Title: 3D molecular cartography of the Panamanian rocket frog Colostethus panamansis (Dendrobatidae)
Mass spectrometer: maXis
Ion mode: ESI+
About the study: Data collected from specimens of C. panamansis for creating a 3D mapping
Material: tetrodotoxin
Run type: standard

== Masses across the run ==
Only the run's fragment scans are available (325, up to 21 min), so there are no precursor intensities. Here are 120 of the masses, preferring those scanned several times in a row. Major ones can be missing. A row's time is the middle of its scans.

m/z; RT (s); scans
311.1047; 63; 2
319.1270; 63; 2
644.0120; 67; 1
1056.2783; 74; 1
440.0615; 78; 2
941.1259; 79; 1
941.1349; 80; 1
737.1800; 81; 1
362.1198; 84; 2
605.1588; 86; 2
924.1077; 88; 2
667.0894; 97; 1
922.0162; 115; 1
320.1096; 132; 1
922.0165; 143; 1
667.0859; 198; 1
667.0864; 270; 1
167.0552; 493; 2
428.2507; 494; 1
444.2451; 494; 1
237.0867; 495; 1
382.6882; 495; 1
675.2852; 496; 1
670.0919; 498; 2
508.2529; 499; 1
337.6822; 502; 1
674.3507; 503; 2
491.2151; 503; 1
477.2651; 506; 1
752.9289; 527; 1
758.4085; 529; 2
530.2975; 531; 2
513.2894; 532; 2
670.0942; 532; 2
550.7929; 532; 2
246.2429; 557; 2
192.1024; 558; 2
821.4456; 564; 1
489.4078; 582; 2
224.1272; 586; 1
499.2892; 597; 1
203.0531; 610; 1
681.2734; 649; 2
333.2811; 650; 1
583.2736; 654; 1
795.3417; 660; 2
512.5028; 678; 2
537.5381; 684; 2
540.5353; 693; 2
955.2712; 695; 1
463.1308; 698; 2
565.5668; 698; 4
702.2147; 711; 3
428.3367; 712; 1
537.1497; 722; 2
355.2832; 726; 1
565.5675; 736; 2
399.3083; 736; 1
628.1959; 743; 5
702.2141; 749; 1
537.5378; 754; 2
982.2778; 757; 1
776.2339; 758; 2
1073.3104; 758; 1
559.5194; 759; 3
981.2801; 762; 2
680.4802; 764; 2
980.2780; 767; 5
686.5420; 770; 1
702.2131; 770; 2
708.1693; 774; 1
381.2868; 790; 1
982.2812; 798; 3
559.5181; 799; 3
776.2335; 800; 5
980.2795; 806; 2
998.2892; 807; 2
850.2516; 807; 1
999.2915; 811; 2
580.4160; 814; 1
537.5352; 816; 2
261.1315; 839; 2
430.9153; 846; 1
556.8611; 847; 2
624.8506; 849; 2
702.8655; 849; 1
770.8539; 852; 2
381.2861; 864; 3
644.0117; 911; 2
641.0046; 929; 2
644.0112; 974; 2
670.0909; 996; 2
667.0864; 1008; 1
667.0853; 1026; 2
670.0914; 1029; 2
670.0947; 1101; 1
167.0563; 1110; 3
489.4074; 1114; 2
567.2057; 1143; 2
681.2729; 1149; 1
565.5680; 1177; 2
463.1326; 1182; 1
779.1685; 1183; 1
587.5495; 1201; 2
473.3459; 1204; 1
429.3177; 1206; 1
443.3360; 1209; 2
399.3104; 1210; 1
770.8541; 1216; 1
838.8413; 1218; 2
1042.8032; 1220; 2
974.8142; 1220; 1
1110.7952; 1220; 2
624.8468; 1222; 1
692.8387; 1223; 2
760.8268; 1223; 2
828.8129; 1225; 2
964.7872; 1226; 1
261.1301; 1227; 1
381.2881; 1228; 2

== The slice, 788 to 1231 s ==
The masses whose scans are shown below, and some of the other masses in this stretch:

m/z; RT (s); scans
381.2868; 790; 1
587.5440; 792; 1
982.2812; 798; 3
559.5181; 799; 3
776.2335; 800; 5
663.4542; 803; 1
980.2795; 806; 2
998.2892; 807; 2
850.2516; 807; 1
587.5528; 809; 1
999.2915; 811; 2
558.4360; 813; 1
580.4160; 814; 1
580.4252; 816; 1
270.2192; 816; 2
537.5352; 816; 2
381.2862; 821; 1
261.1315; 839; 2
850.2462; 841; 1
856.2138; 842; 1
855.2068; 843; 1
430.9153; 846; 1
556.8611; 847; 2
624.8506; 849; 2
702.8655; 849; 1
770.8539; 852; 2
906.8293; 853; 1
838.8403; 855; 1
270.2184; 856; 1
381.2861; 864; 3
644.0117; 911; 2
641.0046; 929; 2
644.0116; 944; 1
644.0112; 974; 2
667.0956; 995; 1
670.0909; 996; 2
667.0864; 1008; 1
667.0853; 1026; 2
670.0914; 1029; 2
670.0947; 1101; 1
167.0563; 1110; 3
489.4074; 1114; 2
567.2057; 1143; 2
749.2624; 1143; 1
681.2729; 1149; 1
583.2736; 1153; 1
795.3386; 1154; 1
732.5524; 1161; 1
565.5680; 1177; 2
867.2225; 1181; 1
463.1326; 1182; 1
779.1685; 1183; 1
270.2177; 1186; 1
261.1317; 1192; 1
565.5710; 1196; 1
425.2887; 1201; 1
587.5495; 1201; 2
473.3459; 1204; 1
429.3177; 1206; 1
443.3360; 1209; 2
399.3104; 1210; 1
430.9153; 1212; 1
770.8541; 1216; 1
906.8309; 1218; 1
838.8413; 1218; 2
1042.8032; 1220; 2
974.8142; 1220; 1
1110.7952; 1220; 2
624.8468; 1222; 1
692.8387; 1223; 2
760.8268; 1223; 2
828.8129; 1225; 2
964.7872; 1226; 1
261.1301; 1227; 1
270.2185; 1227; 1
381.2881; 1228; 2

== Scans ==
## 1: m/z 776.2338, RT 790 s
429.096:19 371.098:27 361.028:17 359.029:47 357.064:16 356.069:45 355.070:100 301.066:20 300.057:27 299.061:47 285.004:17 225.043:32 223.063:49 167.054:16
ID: Likely siloxane background ion.

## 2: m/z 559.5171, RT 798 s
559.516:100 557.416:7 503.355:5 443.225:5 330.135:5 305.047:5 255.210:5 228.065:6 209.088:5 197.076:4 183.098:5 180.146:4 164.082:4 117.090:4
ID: Composition C34H68N2NaO2+; not identified further. This ion alone may not settle the call.

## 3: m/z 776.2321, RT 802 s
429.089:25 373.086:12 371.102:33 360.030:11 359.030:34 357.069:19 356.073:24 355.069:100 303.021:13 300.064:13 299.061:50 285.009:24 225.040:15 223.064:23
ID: Likely siloxane background ion.

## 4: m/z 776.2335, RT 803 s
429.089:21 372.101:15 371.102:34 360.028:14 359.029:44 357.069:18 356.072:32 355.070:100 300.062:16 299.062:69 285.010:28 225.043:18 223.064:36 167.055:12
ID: Likely siloxane background ion.

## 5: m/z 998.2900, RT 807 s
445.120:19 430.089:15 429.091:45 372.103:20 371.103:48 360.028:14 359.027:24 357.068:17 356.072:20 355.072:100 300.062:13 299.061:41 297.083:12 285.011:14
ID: Likely siloxane background ion.

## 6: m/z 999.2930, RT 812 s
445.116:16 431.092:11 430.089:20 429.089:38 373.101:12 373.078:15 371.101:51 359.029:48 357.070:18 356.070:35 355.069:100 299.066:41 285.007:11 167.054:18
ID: Likely siloxane background ion.

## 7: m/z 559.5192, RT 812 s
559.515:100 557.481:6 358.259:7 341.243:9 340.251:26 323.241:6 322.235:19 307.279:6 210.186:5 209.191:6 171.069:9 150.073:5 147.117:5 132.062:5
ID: Composition C34H68N2NaO2+; not identified further. This ion alone may not settle the call.

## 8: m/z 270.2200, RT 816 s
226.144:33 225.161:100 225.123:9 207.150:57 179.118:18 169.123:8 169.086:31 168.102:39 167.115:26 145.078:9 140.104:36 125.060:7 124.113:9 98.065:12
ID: Tentative composition C14H28N3O2+.
Assigned peaks: m/z 124.113 C8H14N+; m/z 125.060 C7H9O2+; m/z 168.102 C9H14NO2+; m/z 169.123 C10H17O2+; m/z 207.150 C12H19N2O+; m/z 225.161 C12H21N2O2+

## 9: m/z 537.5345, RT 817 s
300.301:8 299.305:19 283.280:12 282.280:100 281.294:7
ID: Tentatively N-[2-(hexadecanoylamino)ethyl]hexadecanamide, CCCCCCCCCCCCCCCC(=O)NCCNC(=O)CCCCCCCCCCCCCCC or a related isomer (C34H68N2O2, [M+H]+). Class: Fatty Acyls.
Assigned peaks: m/z 281.294 C18H37N2+; m/z 282.280 C18H36NO+; m/z 299.305 C18H39N2O+

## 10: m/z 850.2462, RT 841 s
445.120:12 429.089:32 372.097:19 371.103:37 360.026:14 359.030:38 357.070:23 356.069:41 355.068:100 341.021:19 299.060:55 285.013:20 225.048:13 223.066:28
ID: Likely siloxane background ion.

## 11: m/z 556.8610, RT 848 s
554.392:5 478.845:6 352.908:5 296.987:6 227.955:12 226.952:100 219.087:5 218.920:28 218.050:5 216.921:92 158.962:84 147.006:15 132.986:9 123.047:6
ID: Likely inorganic or metal-containing ion.

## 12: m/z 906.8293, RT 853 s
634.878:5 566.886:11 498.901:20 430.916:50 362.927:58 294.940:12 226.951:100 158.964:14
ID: Likely salt cluster ion.

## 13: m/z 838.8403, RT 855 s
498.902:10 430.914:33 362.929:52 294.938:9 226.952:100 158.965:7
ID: Likely salt cluster ion.

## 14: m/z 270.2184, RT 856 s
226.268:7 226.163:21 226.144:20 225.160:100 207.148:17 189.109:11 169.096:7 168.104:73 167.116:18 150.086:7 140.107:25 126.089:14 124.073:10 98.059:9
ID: Ion C14H28N3O2+, likely [M+H]+ of C14H27N3O2; structure open.
Assigned peaks: m/z 98.059 C5H8NO+; m/z 140.107 C8H14NO+; m/z 167.116 C9H15N2O+; m/z 168.104 C9H14NO2+; m/z 169.096 C8H13N2O2+; m/z 207.148 C12H19N2O+; m/z 225.160 C12H21N2O2+

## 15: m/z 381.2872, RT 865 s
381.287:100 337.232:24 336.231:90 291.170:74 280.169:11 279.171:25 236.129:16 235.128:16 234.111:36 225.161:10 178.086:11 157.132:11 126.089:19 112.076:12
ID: Ion C20H37N4O3+, likely [M+H]+ of C20H36N4O3; structure open.
Assigned peaks: m/z 112.076 C6H10NO+; m/z 157.132 C8H17N2O+; m/z 178.086 C10H12NO2+; m/z 225.161 C12H21N2O2+; m/z 236.129 C13H18NO3+; m/z 279.171 C15H23N2O3+; m/z 336.231 C18H30N3O3+; m/z 381.287 C20H37N4O3+ precursor

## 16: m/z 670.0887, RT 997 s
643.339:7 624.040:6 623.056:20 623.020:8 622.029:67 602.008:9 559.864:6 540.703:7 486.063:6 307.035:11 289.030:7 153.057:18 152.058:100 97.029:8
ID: Ion C19H26N7O16P2+, likely [M+H]+ of C19H25N7O16P2; structure open.
Assigned peaks: m/z 97.029 C5H5O2+; m/z 622.029 C17H18N7O15P2+; m/z 623.056 C18H21N6O15P2+; m/z 624.040 C18H20N5O16P2+
Candidates for C19H25N7O16P2 [M+H]+, with the chance of each: Nc1nc2c(ncn2C2OC(CO)C(OP(=O)(O)OCC3OC(n4ccc(=O)[nH]c4=O)C(O)C3OP(=O)(O)O)C2O)c(=O)[nH]1, p=0.29; Nc1nc2c(ncn2C2OC(COP(=O)(O)O)C(OP(=O)(O)OCC3OC(n4ccc(=O)[nH]c4=O)C(O)C3O)C2O)c(=O)[nH]1, p=0.08; Nc1nc2c(ncn2C2OC(COP(=O)(O)O)C(O)C2OP(=O)(O)OCC2OC(n3ccc(=O)[nH]c3=O)C(O)C2O)c(=O)[nH]1, p=0.08; Nc1nc2c(ncn2C2OC(COP(=O)(O)OC3C(CO)OC(n4ccc(=O)[nH]c4=O)C3O)C(OP(=O)(O)O)C2O)c(=O)[nH]1, p=0.07; Nc1nc2c(ncn2C2OC(COP(=O)(O)OP(=O)(O)OCC3OC(n4ccc(=O)[nH]c4=O)C(O)C3O)C(O)C2O)c(=O)[nH]1, p=0.06; something else, p=0.42

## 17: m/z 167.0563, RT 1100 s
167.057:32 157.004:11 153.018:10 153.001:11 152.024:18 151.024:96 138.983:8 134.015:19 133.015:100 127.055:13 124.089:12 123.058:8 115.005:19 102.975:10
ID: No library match. Ranked ion formulas (unconfirmed): C6H7N4O2+, score 0.13.

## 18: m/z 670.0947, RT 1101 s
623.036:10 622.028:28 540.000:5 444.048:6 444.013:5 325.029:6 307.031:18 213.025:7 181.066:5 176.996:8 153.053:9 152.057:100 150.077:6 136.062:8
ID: Tentative composition C19H26N7O16P2+.
Assigned peaks: m/z 622.028 C17H18N7O15P2+
Candidates for C19H25N7O16P2 [M+H]+, with the chance of each: Nc1nc2c(ncn2C2OC(CO)C(OP(=O)(O)OCC3OC(n4ccc(=O)[nH]c4=O)C(O)C3OP(=O)(O)O)C2O)c(=O)[nH]1, p=0.30; Nc1nc2c(ncn2C2OC(COP(=O)(O)O)C(O)C2OP(=O)(O)OCC2OC(n3ccc(=O)[nH]c3=O)C(O)C2O)c(=O)[nH]1, p=0.07; Nc1nc2c(ncn2C2OC(COP(=O)(O)OP(=O)(O)OCC3OC(n4ccc(=O)[nH]c4=O)C(O)C3O)C(O)C2O)c(=O)[nH]1, p=0.07; Nc1nc2c(ncn2C2OC(COP(=O)(O)O)C(OP(=O)(O)OCC3OC(n4ccc(=O)[nH]c4=O)C(O)C3O)C2O)c(=O)[nH]1, p=0.06; Nc1nc2c(ncn2C2OC(COP(=O)(OCC3OC(n4ccc(=O)[nH]c4=O)C(O)C3O)OP(=O)(O)O)C(O)C2O)c(=O)[nH]1, p=0.04; something else, p=0.46

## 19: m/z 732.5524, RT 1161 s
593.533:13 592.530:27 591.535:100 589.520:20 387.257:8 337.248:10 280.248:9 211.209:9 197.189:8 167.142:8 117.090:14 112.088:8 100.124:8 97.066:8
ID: phosphatidylethanolamine; PE 35:1; C40H78NO8P; [M+H]+.
Assigned peaks: m/z 97.066 C6H9O+; m/z 117.090 C6H13O2+; m/z 167.142 C11H19O+; m/z 197.189 C13H25O+; m/z 337.248 C17H38O4P+; m/z 589.520 C38H69O4+; m/z 591.535 C38H71O4+; m/z 592.530 C37H70NO4+

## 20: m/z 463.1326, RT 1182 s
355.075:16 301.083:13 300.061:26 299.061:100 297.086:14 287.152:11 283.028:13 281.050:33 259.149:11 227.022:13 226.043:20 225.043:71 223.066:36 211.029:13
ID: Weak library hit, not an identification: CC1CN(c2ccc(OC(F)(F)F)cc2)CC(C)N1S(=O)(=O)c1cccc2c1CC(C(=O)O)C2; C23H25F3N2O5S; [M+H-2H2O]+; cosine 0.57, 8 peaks. No confident formula. Neutral losses: C6H10O5 to 301.083.

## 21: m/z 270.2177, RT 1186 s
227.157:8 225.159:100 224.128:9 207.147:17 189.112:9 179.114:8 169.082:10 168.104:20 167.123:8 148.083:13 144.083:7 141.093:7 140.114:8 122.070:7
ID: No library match. No confident formula. Neutral losses: C2H7N to 225.159.

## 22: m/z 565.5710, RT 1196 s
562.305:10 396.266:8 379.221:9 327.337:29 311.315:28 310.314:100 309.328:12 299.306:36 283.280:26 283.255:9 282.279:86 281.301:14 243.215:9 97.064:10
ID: Tentatively N-[2-(hexadecanoylamino)ethyl]octadecanamide, CCCCCCCCCCCCCCCCCC(=O)NCCNC(=O)CCCCCCCCCCCCCCC or a related isomer (C36H72N2O2, [M+H]+).
Assigned peaks: m/z 97.064 C6H9O+; m/z 282.279 C18H36NO+; m/z 299.306 C18H39N2O+; m/z 309.328 C20H41N2+; m/z 310.314 C20H40NO+; m/z 327.337 C20H43N2O+
Candidates for C36H72N2O2 [M+H]+, with the chance of each: N-[2-(hexadecanoylamino)ethyl]octadecanamide, CCCCCCCCCCCCCCCCCC(=O)NCCNC(=O)CCCCCCCCCCCCCCC, p=0.40; something else, p=0.60

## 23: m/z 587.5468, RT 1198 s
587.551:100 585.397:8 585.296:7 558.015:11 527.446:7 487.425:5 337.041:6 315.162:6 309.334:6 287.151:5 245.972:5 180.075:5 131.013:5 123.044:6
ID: Comes out with scan 22, and the two masses fit one molecule, C36H72N2O2, as [M+H]+ there and [M+Na]+ here. The ion is then C36H72N2NaO2+.

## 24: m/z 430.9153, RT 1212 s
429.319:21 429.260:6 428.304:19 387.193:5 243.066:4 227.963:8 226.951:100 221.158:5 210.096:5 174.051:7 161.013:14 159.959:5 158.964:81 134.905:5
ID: Likely salt cluster ion.

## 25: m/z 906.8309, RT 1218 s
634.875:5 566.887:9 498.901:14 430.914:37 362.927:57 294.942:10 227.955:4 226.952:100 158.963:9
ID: Likely salt cluster ion.

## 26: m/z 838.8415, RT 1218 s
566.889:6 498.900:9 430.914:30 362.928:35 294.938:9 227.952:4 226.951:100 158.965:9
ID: Likely salt cluster ion.

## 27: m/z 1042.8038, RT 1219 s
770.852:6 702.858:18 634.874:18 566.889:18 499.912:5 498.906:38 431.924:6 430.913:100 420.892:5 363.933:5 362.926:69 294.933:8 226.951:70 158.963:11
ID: Likely salt cluster ion.

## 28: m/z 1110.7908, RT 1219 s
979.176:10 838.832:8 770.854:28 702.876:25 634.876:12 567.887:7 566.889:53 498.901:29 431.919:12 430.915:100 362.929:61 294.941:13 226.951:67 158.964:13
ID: Likely salt cluster ion. A better scan would help confirm this.

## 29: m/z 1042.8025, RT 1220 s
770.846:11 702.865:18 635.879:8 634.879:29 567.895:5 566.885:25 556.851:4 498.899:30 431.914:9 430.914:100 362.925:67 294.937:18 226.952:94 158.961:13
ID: Likely salt cluster ion.

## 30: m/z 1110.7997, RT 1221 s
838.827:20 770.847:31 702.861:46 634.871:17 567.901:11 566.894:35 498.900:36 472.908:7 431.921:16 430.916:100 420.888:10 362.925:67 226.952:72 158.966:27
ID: Probably not a sample metabolite as such: salt cluster ion, C16H12O28F6Na15+. A better scan would help confirm this.

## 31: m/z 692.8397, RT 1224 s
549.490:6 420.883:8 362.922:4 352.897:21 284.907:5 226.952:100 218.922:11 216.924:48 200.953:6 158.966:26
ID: Likely inorganic or metal-containing ion.

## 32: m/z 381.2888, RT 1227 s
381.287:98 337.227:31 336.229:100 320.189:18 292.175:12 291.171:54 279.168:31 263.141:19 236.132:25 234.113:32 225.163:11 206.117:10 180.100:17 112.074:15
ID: Ion C20H37N4O3+, likely [M+H]+ of C20H36N4O3; structure open.
Assigned peaks: m/z 206.117 C12H16NO2+; m/z 225.163 C17H21+; m/z 279.168 C15H23N2O3+; m/z 336.229 C18H30N3O3+; m/z 337.227 C17H29N4O3+; m/z 381.287 C20H37N4O3+ precursor

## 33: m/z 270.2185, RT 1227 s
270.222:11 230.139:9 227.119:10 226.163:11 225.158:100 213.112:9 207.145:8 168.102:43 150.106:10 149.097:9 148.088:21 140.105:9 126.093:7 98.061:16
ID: Ion C14H28N3O2+, likely [M+H]+ of C14H27N3O2; structure open.
Assigned peaks: m/z 98.061 C5H8NO+; m/z 168.102 C9H14NO2+; m/z 225.158 C12H21N2O2+

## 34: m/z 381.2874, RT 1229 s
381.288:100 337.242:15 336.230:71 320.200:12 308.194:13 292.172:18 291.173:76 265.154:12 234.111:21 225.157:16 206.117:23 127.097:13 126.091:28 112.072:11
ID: Ion C20H37N4O3+, likely [M+H]+ of C20H36N4O3; structure open. A better scan would help confirm this.
Assigned peaks: m/z 126.091 C7H12NO+; m/z 206.117 C12H16NO2+; m/z 225.157 C12H21N2O2+; m/z 265.154 C14H21N2O3+; m/z 308.194 C16H26N3O3+; m/z 336.230 C18H30N3O3+; m/z 381.288 C20H37N4O3+ precursor

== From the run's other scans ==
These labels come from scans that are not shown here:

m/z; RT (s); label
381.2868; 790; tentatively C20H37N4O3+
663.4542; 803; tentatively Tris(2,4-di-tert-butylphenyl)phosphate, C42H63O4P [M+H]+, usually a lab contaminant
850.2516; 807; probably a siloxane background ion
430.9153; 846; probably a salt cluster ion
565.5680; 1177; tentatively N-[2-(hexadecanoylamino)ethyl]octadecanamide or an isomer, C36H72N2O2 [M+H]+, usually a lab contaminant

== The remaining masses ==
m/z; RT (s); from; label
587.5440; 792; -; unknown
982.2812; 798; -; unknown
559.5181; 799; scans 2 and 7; probably C34H68N2NaO2+
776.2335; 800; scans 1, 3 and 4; probably a siloxane background ion
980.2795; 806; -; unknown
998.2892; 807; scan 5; probably a siloxane background ion
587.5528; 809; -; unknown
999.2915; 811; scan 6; probably a siloxane background ion
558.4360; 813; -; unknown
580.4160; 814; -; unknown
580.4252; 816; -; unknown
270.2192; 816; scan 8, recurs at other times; tentatively C14H28N3O2+ (perhaps background, or a peak's tail)
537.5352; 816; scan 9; tentatively N-[2-(hexadecanoylamino)ethyl]hexadecanamide or an isomer, C34H68N2O2 [M+H]+, usually a lab contaminant
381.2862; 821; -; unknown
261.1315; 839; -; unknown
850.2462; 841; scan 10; probably a siloxane background ion
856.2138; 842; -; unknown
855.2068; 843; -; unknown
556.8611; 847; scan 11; probably an inorganic or metal-containing ion
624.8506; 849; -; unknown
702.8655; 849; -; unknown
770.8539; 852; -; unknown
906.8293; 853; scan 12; probably a salt cluster ion
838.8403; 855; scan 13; probably a salt cluster ion
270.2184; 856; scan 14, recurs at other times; probably C14H27N3O2 [M+H]+ (perhaps background, or a peak's tail)
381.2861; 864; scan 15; probably C20H36N4O3 [M+H]+
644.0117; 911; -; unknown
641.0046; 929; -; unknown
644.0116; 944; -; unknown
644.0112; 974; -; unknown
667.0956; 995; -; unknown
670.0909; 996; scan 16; probably C19H25N7O16P2 [M+H]+
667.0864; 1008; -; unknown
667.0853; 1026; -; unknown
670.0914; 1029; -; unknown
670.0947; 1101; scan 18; tentatively C19H26N7O16P2+
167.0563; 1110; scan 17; unknown
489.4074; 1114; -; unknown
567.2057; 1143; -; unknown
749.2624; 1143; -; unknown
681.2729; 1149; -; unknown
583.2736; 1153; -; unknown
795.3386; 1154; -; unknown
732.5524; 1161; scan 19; PE 35:1, C40H78NO8P [M+H]+
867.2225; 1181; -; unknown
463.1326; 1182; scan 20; unknown
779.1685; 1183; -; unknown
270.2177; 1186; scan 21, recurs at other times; unknown (perhaps background, or a peak's tail)
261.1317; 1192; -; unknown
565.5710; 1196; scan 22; tentatively N-[2-(hexadecanoylamino)ethyl]octadecanamide or an isomer, C36H72N2O2 [M+H]+, usually a lab contaminant
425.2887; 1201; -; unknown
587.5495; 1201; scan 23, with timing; probably [M+Na]+ of the molecule that gives 565.5710 (tentatively N-[2-(hexadecanoylamino)ethyl]octadecanamide or an isomer), usually a lab contaminant
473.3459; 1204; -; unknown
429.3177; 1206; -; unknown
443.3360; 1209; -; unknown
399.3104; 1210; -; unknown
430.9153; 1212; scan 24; probably a salt cluster ion
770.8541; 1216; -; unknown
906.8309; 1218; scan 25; probably a salt cluster ion
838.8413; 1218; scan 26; probably a salt cluster ion
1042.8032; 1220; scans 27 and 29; probably a salt cluster ion
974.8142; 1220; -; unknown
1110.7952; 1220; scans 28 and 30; probably a salt cluster ion
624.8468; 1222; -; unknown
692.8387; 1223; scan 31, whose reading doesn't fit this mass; unknown
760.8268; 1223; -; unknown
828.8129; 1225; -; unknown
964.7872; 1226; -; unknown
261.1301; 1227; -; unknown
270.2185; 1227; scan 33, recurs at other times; probably C14H27N3O2 [M+H]+ (perhaps background, or a peak's tail)
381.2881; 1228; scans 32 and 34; probably C20H36N4O3 [M+H]+

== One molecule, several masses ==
- At 1196 s, 2 masses probably come from one molecule, tentatively N-[2-(hexadecanoylamino)ethyl]octadecanamide or an isomer (C36H72N2O2), usually a lab contaminant: 565.5710 [M+H]+ and 587.5495 [M+Na]+.